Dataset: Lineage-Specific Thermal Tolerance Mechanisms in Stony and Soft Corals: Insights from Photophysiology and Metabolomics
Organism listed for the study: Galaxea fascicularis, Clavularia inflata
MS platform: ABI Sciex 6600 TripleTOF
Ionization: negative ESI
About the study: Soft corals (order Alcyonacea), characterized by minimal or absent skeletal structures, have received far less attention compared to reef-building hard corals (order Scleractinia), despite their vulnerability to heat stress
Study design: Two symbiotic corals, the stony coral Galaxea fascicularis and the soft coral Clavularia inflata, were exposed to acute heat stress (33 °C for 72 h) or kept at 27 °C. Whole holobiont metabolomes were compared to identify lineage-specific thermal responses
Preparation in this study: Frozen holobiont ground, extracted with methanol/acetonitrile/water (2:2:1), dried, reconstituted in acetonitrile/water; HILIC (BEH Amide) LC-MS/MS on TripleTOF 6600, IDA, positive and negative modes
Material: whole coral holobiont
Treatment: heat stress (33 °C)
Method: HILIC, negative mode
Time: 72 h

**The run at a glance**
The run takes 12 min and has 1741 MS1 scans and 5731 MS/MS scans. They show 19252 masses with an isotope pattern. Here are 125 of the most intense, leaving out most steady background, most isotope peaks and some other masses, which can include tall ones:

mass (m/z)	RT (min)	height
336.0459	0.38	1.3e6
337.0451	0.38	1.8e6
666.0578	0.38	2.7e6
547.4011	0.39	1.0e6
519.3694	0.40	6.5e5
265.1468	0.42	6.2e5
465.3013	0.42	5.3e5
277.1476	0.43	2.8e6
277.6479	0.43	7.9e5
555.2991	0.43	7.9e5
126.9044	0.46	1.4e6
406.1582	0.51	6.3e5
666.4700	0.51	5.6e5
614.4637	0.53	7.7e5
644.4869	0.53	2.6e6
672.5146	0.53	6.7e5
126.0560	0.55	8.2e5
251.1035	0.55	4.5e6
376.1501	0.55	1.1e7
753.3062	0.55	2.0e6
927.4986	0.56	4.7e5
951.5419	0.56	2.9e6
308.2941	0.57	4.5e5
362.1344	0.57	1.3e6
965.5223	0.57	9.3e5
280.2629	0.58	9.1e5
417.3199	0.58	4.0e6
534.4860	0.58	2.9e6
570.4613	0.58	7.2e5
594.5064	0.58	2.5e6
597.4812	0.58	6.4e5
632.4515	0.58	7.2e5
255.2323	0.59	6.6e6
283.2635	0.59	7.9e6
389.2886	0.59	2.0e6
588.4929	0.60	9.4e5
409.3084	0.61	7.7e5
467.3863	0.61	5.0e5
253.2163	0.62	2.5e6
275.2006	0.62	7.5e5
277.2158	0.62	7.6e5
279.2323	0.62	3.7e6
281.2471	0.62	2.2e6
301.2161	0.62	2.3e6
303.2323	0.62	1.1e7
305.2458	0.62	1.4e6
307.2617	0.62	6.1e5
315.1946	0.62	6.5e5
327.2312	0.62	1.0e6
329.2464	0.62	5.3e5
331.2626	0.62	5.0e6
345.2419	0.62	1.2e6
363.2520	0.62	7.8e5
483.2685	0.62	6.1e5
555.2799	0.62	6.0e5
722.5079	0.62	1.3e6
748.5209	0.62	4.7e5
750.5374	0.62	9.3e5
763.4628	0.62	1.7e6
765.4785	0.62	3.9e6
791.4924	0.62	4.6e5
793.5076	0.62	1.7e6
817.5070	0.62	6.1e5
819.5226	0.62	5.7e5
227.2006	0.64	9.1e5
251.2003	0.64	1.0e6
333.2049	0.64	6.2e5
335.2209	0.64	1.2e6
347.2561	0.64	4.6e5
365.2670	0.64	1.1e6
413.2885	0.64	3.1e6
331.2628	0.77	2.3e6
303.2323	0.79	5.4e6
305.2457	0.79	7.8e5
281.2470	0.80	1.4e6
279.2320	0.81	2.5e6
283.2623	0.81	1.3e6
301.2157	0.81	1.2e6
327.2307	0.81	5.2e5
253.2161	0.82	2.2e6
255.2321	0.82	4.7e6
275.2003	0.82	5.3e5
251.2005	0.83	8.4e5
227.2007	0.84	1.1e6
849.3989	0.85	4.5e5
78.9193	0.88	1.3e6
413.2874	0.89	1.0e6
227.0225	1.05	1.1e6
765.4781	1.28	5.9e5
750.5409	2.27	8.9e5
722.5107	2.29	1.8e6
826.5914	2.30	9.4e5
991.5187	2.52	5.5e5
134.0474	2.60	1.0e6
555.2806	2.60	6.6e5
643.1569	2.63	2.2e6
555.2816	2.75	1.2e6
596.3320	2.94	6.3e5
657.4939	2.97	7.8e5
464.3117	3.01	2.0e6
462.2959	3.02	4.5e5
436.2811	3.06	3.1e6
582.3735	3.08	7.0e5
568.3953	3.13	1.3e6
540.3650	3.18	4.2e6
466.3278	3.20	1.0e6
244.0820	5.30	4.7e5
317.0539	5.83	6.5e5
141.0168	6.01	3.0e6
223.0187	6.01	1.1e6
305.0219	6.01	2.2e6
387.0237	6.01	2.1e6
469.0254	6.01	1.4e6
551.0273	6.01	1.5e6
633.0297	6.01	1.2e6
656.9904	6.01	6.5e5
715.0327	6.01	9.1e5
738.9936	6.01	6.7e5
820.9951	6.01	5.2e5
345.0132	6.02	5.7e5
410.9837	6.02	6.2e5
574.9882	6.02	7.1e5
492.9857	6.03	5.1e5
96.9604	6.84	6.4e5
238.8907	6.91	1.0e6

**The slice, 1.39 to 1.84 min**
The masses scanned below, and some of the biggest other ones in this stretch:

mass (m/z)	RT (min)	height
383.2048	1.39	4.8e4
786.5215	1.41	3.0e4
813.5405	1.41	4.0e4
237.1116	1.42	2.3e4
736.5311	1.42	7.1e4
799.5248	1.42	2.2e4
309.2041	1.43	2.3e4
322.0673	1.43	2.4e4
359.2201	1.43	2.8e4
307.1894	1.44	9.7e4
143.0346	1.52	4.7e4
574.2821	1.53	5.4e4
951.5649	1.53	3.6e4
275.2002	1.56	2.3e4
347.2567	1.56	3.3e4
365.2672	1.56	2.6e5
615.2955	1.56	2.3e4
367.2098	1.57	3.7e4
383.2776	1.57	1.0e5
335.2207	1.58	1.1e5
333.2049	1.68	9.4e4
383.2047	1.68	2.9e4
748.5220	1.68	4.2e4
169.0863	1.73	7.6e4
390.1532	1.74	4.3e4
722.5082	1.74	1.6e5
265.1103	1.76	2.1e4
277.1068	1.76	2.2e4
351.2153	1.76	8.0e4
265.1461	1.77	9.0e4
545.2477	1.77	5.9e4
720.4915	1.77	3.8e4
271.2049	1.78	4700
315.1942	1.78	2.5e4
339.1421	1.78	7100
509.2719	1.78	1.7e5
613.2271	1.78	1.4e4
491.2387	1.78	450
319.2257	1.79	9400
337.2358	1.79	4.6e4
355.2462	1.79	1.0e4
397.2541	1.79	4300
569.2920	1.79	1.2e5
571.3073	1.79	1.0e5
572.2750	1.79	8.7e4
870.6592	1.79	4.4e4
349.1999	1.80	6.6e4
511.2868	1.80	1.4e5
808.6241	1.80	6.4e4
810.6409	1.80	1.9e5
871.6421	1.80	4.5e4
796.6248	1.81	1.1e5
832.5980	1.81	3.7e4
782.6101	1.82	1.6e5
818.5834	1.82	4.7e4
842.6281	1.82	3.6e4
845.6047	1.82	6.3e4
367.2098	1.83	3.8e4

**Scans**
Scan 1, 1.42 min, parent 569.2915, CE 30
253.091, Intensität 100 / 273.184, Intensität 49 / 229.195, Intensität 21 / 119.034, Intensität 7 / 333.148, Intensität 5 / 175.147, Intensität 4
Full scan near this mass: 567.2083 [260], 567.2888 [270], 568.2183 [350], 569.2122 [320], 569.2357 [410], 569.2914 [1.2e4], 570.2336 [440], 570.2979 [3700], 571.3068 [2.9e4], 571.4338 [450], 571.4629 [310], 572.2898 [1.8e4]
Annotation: Tentatively the lipid MGMG 18:5 (C27H42O9, [M+CH3COO]-). Estimated probability 0.57.
Fragment ions: 273.184 C18H25O2-; 253.091 C9H17O8-; 229.195 C17H25-; 175.147 C13H19-; 119.034 C4H7O4-

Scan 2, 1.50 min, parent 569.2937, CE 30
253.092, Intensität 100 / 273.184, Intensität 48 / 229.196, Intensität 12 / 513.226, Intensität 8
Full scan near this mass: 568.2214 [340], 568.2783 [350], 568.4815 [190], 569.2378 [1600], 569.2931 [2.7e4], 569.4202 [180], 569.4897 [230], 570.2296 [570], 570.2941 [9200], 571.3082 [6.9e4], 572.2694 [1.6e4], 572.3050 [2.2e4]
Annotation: Tentatively the lipid MGMG 18:5 (C27H42O9, [M+CH3COO]-). Estimated probability 0.57.
Fragment ions: 273.184 C18H25O2-; 253.092 C9H17O8-; 229.196 C17H25-

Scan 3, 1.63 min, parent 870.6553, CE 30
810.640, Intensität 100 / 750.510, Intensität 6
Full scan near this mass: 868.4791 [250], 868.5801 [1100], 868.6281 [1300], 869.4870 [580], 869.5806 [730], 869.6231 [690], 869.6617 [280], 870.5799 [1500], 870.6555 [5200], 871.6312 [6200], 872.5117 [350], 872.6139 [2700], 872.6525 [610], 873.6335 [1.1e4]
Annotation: Best ion formula, uncertain: C49H92NO11-. Estimated probability 0.72.
Fragment ions: 810.640 C47H88NO9- loss of C2H4O2

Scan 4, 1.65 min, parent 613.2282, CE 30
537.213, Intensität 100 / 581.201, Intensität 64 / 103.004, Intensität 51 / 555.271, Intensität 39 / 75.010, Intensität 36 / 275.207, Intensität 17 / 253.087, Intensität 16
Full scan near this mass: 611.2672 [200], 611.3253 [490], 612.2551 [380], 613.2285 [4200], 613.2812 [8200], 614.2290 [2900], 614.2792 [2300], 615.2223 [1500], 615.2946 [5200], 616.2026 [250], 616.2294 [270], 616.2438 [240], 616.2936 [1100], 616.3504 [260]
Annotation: Precursor loses CH4O to 581.201. By mass alone: 103.004 C3H3O4-, 75.010 C2H3O3-. The spectrum may be mixed.

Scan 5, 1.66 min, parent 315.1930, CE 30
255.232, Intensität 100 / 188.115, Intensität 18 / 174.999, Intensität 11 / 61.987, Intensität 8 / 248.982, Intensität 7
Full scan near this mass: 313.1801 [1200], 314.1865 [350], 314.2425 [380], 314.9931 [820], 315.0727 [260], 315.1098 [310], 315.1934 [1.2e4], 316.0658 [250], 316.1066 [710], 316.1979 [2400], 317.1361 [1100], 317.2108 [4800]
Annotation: Composition C20H27O3-; not identified further. A better scan would help confirm this. Much of the strong signal is not assigned to this ion.

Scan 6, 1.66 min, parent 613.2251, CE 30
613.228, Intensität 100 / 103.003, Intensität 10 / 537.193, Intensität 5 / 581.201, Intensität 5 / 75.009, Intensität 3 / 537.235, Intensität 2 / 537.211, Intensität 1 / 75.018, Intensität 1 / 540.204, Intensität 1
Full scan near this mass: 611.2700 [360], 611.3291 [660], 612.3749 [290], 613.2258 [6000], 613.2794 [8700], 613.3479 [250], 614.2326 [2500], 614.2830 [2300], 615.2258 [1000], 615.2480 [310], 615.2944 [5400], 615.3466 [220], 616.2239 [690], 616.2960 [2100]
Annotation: Precursor loses CH4O to 581.201. By mass alone: 103.003 C3H3O4-, 75.009 C2H3O3-. Candidate ion formulas, none certain: C32H37O12- 0.35. The spectrum may be mixed.

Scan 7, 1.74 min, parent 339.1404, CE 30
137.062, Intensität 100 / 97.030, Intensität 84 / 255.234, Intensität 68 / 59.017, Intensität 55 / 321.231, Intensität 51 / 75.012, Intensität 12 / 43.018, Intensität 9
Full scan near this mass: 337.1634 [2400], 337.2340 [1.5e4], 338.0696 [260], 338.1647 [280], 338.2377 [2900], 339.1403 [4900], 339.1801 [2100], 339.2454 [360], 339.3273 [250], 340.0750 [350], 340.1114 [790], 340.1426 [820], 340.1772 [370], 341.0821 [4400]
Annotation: Best ion formula, uncertain: C17H23O7-. A better scan would help confirm this.

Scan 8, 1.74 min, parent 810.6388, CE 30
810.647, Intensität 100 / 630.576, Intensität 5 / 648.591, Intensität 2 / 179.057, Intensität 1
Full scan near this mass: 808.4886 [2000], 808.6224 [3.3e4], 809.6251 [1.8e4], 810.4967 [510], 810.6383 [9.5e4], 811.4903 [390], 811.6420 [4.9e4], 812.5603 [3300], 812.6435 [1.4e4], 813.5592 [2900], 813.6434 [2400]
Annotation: [M-H]- of HexCer 41:2;O3, C47H89NO9. Estimated probability 0.98.
Fragment ions: 810.647 precursor; 648.591 C41H78NO4-; 179.057 C6H11O6-

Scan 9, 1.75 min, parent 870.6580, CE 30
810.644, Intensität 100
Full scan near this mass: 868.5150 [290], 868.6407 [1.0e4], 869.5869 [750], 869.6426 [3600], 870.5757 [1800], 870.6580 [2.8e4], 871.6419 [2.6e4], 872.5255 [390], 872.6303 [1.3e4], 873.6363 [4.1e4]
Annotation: Elutes with scan 8, and the two masses fit one molecule, C47H89NO9, as [M-H]- there and [M+CH3COO]- here. The ion is then C49H92NO11-.
Fragment ions: 810.644 C47H88NO9- loss of C2H4O2

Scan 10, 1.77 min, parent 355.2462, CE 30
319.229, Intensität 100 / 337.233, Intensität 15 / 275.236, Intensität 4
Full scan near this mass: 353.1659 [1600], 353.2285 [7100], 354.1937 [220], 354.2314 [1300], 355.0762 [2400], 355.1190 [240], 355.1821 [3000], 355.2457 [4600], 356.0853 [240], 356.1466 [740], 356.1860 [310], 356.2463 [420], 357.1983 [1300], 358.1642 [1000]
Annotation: Composition C20H35O5-; not identified further. Estimated probability 0.99.
Ranked candidates for C20H36O5 [M-H]-: 13,14-dihydro Prostaglandin E1, CCCCCC(O)CCC1C(O)CC(=O)C1CCCCCCC(=O)O (0.12); none of these (0.88)
Fragment ions: 319.229 C20H31O3- loss of 2 H2O; 275.236 C19H31O- loss of CH4O4

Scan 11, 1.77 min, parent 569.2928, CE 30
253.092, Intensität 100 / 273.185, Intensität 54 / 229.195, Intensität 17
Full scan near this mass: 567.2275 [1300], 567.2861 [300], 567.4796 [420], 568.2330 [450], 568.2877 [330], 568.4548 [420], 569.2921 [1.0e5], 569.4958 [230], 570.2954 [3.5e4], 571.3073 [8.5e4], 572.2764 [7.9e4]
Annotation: Tentatively the lipid MGMG 18:5 (C27H42O9, [M+CH3COO]-). Estimated probability 0.57.
Fragment ions: 273.185 C18H25O2-; 253.092 C9H17O8-; 229.195 C17H25-

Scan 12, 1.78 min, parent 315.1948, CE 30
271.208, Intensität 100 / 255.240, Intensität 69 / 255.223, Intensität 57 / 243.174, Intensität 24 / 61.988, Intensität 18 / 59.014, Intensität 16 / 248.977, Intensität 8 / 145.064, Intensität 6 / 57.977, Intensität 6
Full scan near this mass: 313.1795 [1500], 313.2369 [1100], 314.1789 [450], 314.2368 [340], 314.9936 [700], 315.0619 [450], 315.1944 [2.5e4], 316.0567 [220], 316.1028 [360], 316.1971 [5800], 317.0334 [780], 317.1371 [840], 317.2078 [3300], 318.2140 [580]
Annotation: Composition C20H27O3-; not identified further.

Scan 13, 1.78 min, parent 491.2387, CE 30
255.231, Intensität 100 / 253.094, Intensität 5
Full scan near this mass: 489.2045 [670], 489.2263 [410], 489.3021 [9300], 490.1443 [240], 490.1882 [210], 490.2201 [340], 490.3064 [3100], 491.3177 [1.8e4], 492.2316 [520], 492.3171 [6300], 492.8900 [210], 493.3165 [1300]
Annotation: Candidate ion formulas, none certain: C25H35N2O8- 0.10. The spectrum may be mixed.

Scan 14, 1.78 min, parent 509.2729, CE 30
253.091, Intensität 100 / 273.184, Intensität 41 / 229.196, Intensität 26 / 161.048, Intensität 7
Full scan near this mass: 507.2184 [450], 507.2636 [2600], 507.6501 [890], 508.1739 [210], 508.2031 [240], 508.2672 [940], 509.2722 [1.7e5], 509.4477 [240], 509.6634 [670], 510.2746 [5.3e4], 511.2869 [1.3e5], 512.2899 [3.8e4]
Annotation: This mass peaks at the same time as that of scan 1, and the two masses fit one molecule, C27H42O9, as [M+CH3COO]- there and [M-H]- here. Likely the lipid MGMG 18:5 (C27H42O9, [M-H]-). Estimated probability 0.80.
Fragment ions: 273.184 C18H25O2-; 253.091 C9H17O8-; 229.196 C17H25-

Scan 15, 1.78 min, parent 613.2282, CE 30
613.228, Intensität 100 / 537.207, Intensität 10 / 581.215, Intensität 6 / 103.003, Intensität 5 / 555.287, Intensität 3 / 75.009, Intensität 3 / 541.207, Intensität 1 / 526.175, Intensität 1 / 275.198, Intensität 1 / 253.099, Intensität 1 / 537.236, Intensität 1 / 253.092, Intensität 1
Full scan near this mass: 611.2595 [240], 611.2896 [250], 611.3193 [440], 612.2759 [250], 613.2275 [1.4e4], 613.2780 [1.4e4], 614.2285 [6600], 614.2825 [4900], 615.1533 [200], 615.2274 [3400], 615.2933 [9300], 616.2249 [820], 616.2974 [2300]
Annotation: By mass alone: 103.003 C3H3O4-, 75.009 C2H3O3-. The spectrum may be mixed.

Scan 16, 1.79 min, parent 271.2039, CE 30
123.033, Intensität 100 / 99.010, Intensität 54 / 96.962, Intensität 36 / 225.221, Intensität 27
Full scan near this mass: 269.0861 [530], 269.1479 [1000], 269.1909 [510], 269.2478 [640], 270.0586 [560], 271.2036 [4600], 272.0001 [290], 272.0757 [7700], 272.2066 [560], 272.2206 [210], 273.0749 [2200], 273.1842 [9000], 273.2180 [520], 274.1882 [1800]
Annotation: Best ion formula, uncertain: C19H27O-. Possibly formed in the source. Much of the strong signal is not assigned to this ion.

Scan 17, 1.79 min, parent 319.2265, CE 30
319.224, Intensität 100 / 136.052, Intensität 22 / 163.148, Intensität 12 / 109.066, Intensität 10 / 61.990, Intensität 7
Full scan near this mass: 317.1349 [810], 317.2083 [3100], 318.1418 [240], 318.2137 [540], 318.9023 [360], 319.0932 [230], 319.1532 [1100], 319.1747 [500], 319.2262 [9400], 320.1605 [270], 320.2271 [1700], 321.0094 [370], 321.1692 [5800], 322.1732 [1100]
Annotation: Composition C20H31O3-; not identified further. Estimated probability 0.92.
Fragment ions: 319.224 precursor; 163.148 C12H19-; 109.066 C7H9O-

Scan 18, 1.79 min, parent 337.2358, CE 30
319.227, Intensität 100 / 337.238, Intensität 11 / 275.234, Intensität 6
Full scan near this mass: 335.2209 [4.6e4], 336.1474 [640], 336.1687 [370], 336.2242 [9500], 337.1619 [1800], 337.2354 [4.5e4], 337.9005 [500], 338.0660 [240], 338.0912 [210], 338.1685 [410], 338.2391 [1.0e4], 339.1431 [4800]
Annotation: Ion C20H33O4-, likely [M-H]- of C20H34O4; structure open. Estimated probability 0.99.
Fragment ions: 337.238 precursor; 319.227 C20H31O3- loss of H2O

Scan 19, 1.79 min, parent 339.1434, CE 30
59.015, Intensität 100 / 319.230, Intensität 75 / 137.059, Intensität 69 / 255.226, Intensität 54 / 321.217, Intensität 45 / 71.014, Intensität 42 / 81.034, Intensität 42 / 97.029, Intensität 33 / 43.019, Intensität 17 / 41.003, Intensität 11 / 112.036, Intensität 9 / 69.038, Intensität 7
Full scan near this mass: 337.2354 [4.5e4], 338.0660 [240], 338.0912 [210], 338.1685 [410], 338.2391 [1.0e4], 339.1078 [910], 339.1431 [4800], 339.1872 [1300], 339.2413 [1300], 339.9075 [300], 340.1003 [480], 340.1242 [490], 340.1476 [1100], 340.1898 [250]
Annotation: Best ion formula, uncertain: C17H23O7-. A better scan would help confirm this. Much of the strong signal is not assigned to this ion.

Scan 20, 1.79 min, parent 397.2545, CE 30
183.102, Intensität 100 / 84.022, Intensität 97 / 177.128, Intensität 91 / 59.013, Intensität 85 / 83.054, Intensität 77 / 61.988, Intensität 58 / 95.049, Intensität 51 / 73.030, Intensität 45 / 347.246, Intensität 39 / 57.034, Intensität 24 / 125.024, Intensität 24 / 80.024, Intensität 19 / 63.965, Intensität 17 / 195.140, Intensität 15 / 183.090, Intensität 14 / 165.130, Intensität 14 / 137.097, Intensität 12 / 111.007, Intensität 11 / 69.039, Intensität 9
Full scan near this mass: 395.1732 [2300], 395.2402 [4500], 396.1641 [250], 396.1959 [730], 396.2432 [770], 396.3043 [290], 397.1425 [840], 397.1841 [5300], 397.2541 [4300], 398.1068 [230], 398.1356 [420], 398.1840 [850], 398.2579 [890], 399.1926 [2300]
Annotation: Appears at about the same time as scan 18, and together they fit one molecule, C20H34O4, as [M-H]- there and [M+CH3COO]- here. Going by this scan only: By mass alone: 80.024 C3H2N3-, 73.030 C3H5O2-, 59.013 C2H3O2-, 57.034 C3H5O-. Candidate ion formulas, none certain: C18H33N6O4- 0.10. The spectrum may be mixed.

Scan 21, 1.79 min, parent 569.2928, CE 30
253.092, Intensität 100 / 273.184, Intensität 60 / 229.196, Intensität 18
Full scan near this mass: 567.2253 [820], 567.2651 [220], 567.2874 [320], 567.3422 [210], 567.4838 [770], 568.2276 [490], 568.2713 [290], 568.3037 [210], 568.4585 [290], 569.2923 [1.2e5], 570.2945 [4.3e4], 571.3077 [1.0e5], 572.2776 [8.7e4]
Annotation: Appears at about the same time as scan 14, and together they fit one molecule, C27H42O9, as [M-H]- there and [M+CH3COO]- here. Tentatively the lipid MGMG 18:5 (C27H42O9, [M+CH3COO]-). Estimated probability 0.57.
Fragment ions: 273.184 C18H25O2-; 253.092 C9H17O8-; 229.196 C17H25-

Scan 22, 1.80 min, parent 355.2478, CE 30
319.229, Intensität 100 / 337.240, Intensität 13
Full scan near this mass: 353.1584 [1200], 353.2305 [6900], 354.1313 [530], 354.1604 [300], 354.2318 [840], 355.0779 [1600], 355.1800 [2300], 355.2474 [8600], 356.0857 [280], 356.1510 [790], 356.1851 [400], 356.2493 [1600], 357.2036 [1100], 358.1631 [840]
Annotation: Ion C20H35O5-, likely [M-H]- of C20H36O5; structure open. Estimated probability 0.77.
Ranked candidates for C20H36O5 [M-H]-: 13,14-dihydro Prostaglandin E1, CCCCCC(O)CCC1C(O)CC(=O)C1CCCCCCC(=O)O (0.12); none of these (0.88)
Fragment ions: 337.240 C20H33O4- loss of H2O; 319.229 C20H31O3- loss of 2 H2O

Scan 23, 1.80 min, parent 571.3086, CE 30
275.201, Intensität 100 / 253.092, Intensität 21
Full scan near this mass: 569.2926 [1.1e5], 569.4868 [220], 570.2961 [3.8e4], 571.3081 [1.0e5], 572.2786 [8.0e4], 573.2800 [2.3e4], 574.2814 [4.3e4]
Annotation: Candidate ion formulas, none certain: C29H47O11- 0.33.

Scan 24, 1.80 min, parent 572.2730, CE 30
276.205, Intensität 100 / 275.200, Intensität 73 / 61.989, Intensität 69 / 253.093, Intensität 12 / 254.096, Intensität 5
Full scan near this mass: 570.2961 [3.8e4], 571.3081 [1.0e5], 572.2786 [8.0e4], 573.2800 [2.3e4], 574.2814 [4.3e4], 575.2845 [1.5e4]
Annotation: Not annotated.

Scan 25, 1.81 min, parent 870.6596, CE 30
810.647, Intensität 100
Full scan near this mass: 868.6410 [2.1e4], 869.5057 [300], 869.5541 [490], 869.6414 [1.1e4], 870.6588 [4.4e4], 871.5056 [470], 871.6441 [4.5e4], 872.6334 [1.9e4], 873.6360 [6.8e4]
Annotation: Comes out with scan 8, and the two masses fit one molecule, C47H89NO9, as [M-H]- there and [M+CH3COO]- here. So this ion is probably C49H92NO11-.
Fragment ions: 810.647 C47H88NO9- loss of C2H4O2

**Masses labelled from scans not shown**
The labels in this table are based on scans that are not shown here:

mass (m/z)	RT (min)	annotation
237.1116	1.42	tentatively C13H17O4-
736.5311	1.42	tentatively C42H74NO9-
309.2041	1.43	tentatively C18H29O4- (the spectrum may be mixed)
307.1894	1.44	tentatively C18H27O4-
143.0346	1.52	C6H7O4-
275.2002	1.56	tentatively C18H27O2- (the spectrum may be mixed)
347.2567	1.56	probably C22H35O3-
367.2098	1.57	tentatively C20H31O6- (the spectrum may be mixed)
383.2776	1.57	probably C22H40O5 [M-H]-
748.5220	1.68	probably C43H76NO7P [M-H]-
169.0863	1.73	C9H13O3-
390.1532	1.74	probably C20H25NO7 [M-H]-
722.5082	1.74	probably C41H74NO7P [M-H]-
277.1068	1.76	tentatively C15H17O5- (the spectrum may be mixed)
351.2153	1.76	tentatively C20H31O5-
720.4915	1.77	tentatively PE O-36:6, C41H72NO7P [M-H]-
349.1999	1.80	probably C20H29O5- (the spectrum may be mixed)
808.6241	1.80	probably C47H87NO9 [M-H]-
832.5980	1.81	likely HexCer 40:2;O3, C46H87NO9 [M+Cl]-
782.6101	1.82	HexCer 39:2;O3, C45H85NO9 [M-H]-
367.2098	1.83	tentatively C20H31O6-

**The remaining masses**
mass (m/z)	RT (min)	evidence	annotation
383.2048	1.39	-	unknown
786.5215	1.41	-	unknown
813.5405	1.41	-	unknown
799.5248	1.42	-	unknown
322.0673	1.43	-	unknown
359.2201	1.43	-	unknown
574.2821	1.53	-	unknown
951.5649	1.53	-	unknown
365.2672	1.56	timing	probably [M-H-H2O]- of the molecule that gives 383.2776 (C22H40O5)
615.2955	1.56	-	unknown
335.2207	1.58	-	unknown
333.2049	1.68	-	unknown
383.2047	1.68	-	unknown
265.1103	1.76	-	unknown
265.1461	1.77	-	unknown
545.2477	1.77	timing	probably [M+Cl]- of the molecule that gives 509.2719 (likely MGMG 18:5)
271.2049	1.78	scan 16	tentatively C19H27O- (the spectrum may be mixed)
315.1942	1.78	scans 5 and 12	probably C20H27O3- (the spectrum may be mixed)
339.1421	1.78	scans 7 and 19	tentatively C17H23O7-
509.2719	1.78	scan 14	likely MGMG 18:5, C27H42O9 [M-H]-
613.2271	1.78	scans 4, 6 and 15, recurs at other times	unknown (perhaps background, or a peak's tail)
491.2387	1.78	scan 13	unknown
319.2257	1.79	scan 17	C20H31O3-
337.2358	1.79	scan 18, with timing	probably [M-H-H2O]- of the molecule that gives 355.2462 (C20H36O5)
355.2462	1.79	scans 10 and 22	probably C20H36O5 [M-H]-
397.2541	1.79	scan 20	unknown
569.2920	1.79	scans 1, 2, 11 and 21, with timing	probably [M+CH3COO]- of the molecule that gives 509.2719 (likely MGMG 18:5)
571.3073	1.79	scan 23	unknown
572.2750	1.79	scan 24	unknown
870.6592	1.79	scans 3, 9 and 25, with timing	probably [M+CH3COO]- of the molecule that gives 810.6409 (HexCer 41:2;O3)
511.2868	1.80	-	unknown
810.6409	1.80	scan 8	HexCer 41:2;O3, C47H89NO9 [M-H]-
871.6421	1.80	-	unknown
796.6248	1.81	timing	probably [M-H]- of the molecule that gives 832.5980 (likely HexCer 40:2;O3)
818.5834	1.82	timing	probably [M+Cl]- of the molecule that gives 782.6101 (HexCer 39:2;O3)
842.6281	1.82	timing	probably [M+CH3COO]- of the molecule that gives 782.6101 (HexCer 39:2;O3)
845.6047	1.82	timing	probably [M+NO3]- of the molecule that gives 782.6101 (HexCer 39:2;O3)

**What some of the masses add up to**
- At 1.57 min, 2 masses probably come from one molecule, C22H40O5: 383.2776 [M-H]- and 365.2672 [M-H-H2O]-.
- At 1.78 min, 3 masses probably come from one molecule, likely MGMG 18:5 (C27H42O9): 509.2719 [M-H]-, 569.2920 [M+CH3COO]- and 545.2477 [M+Cl]-.
- At 1.79 min, 2 masses probably come from one molecule, C20H36O5: 355.2462 [M-H]- and 337.2358 [M-H-H2O]-.
- At 1.80 min, 2 masses probably come from one molecule, HexCer 41:2;O3 (C47H89NO9): 810.6409 [M-H]- and 870.6592 [M+CH3COO]-.
- At 1.81 min, 2 masses probably come from one molecule, likely HexCer 40:2;O3 (C46H87NO9): 832.5980 [M+Cl]- and 796.6248 [M-H]-.
- At 1.82 min, 4 masses probably come from one molecule, HexCer 39:2;O3 (C45H85NO9): 782.6101 [M-H]-, 842.6281 [M+CH3COO]-, 818.5834 [M+Cl]- and 845.6047 [M+NO3]-.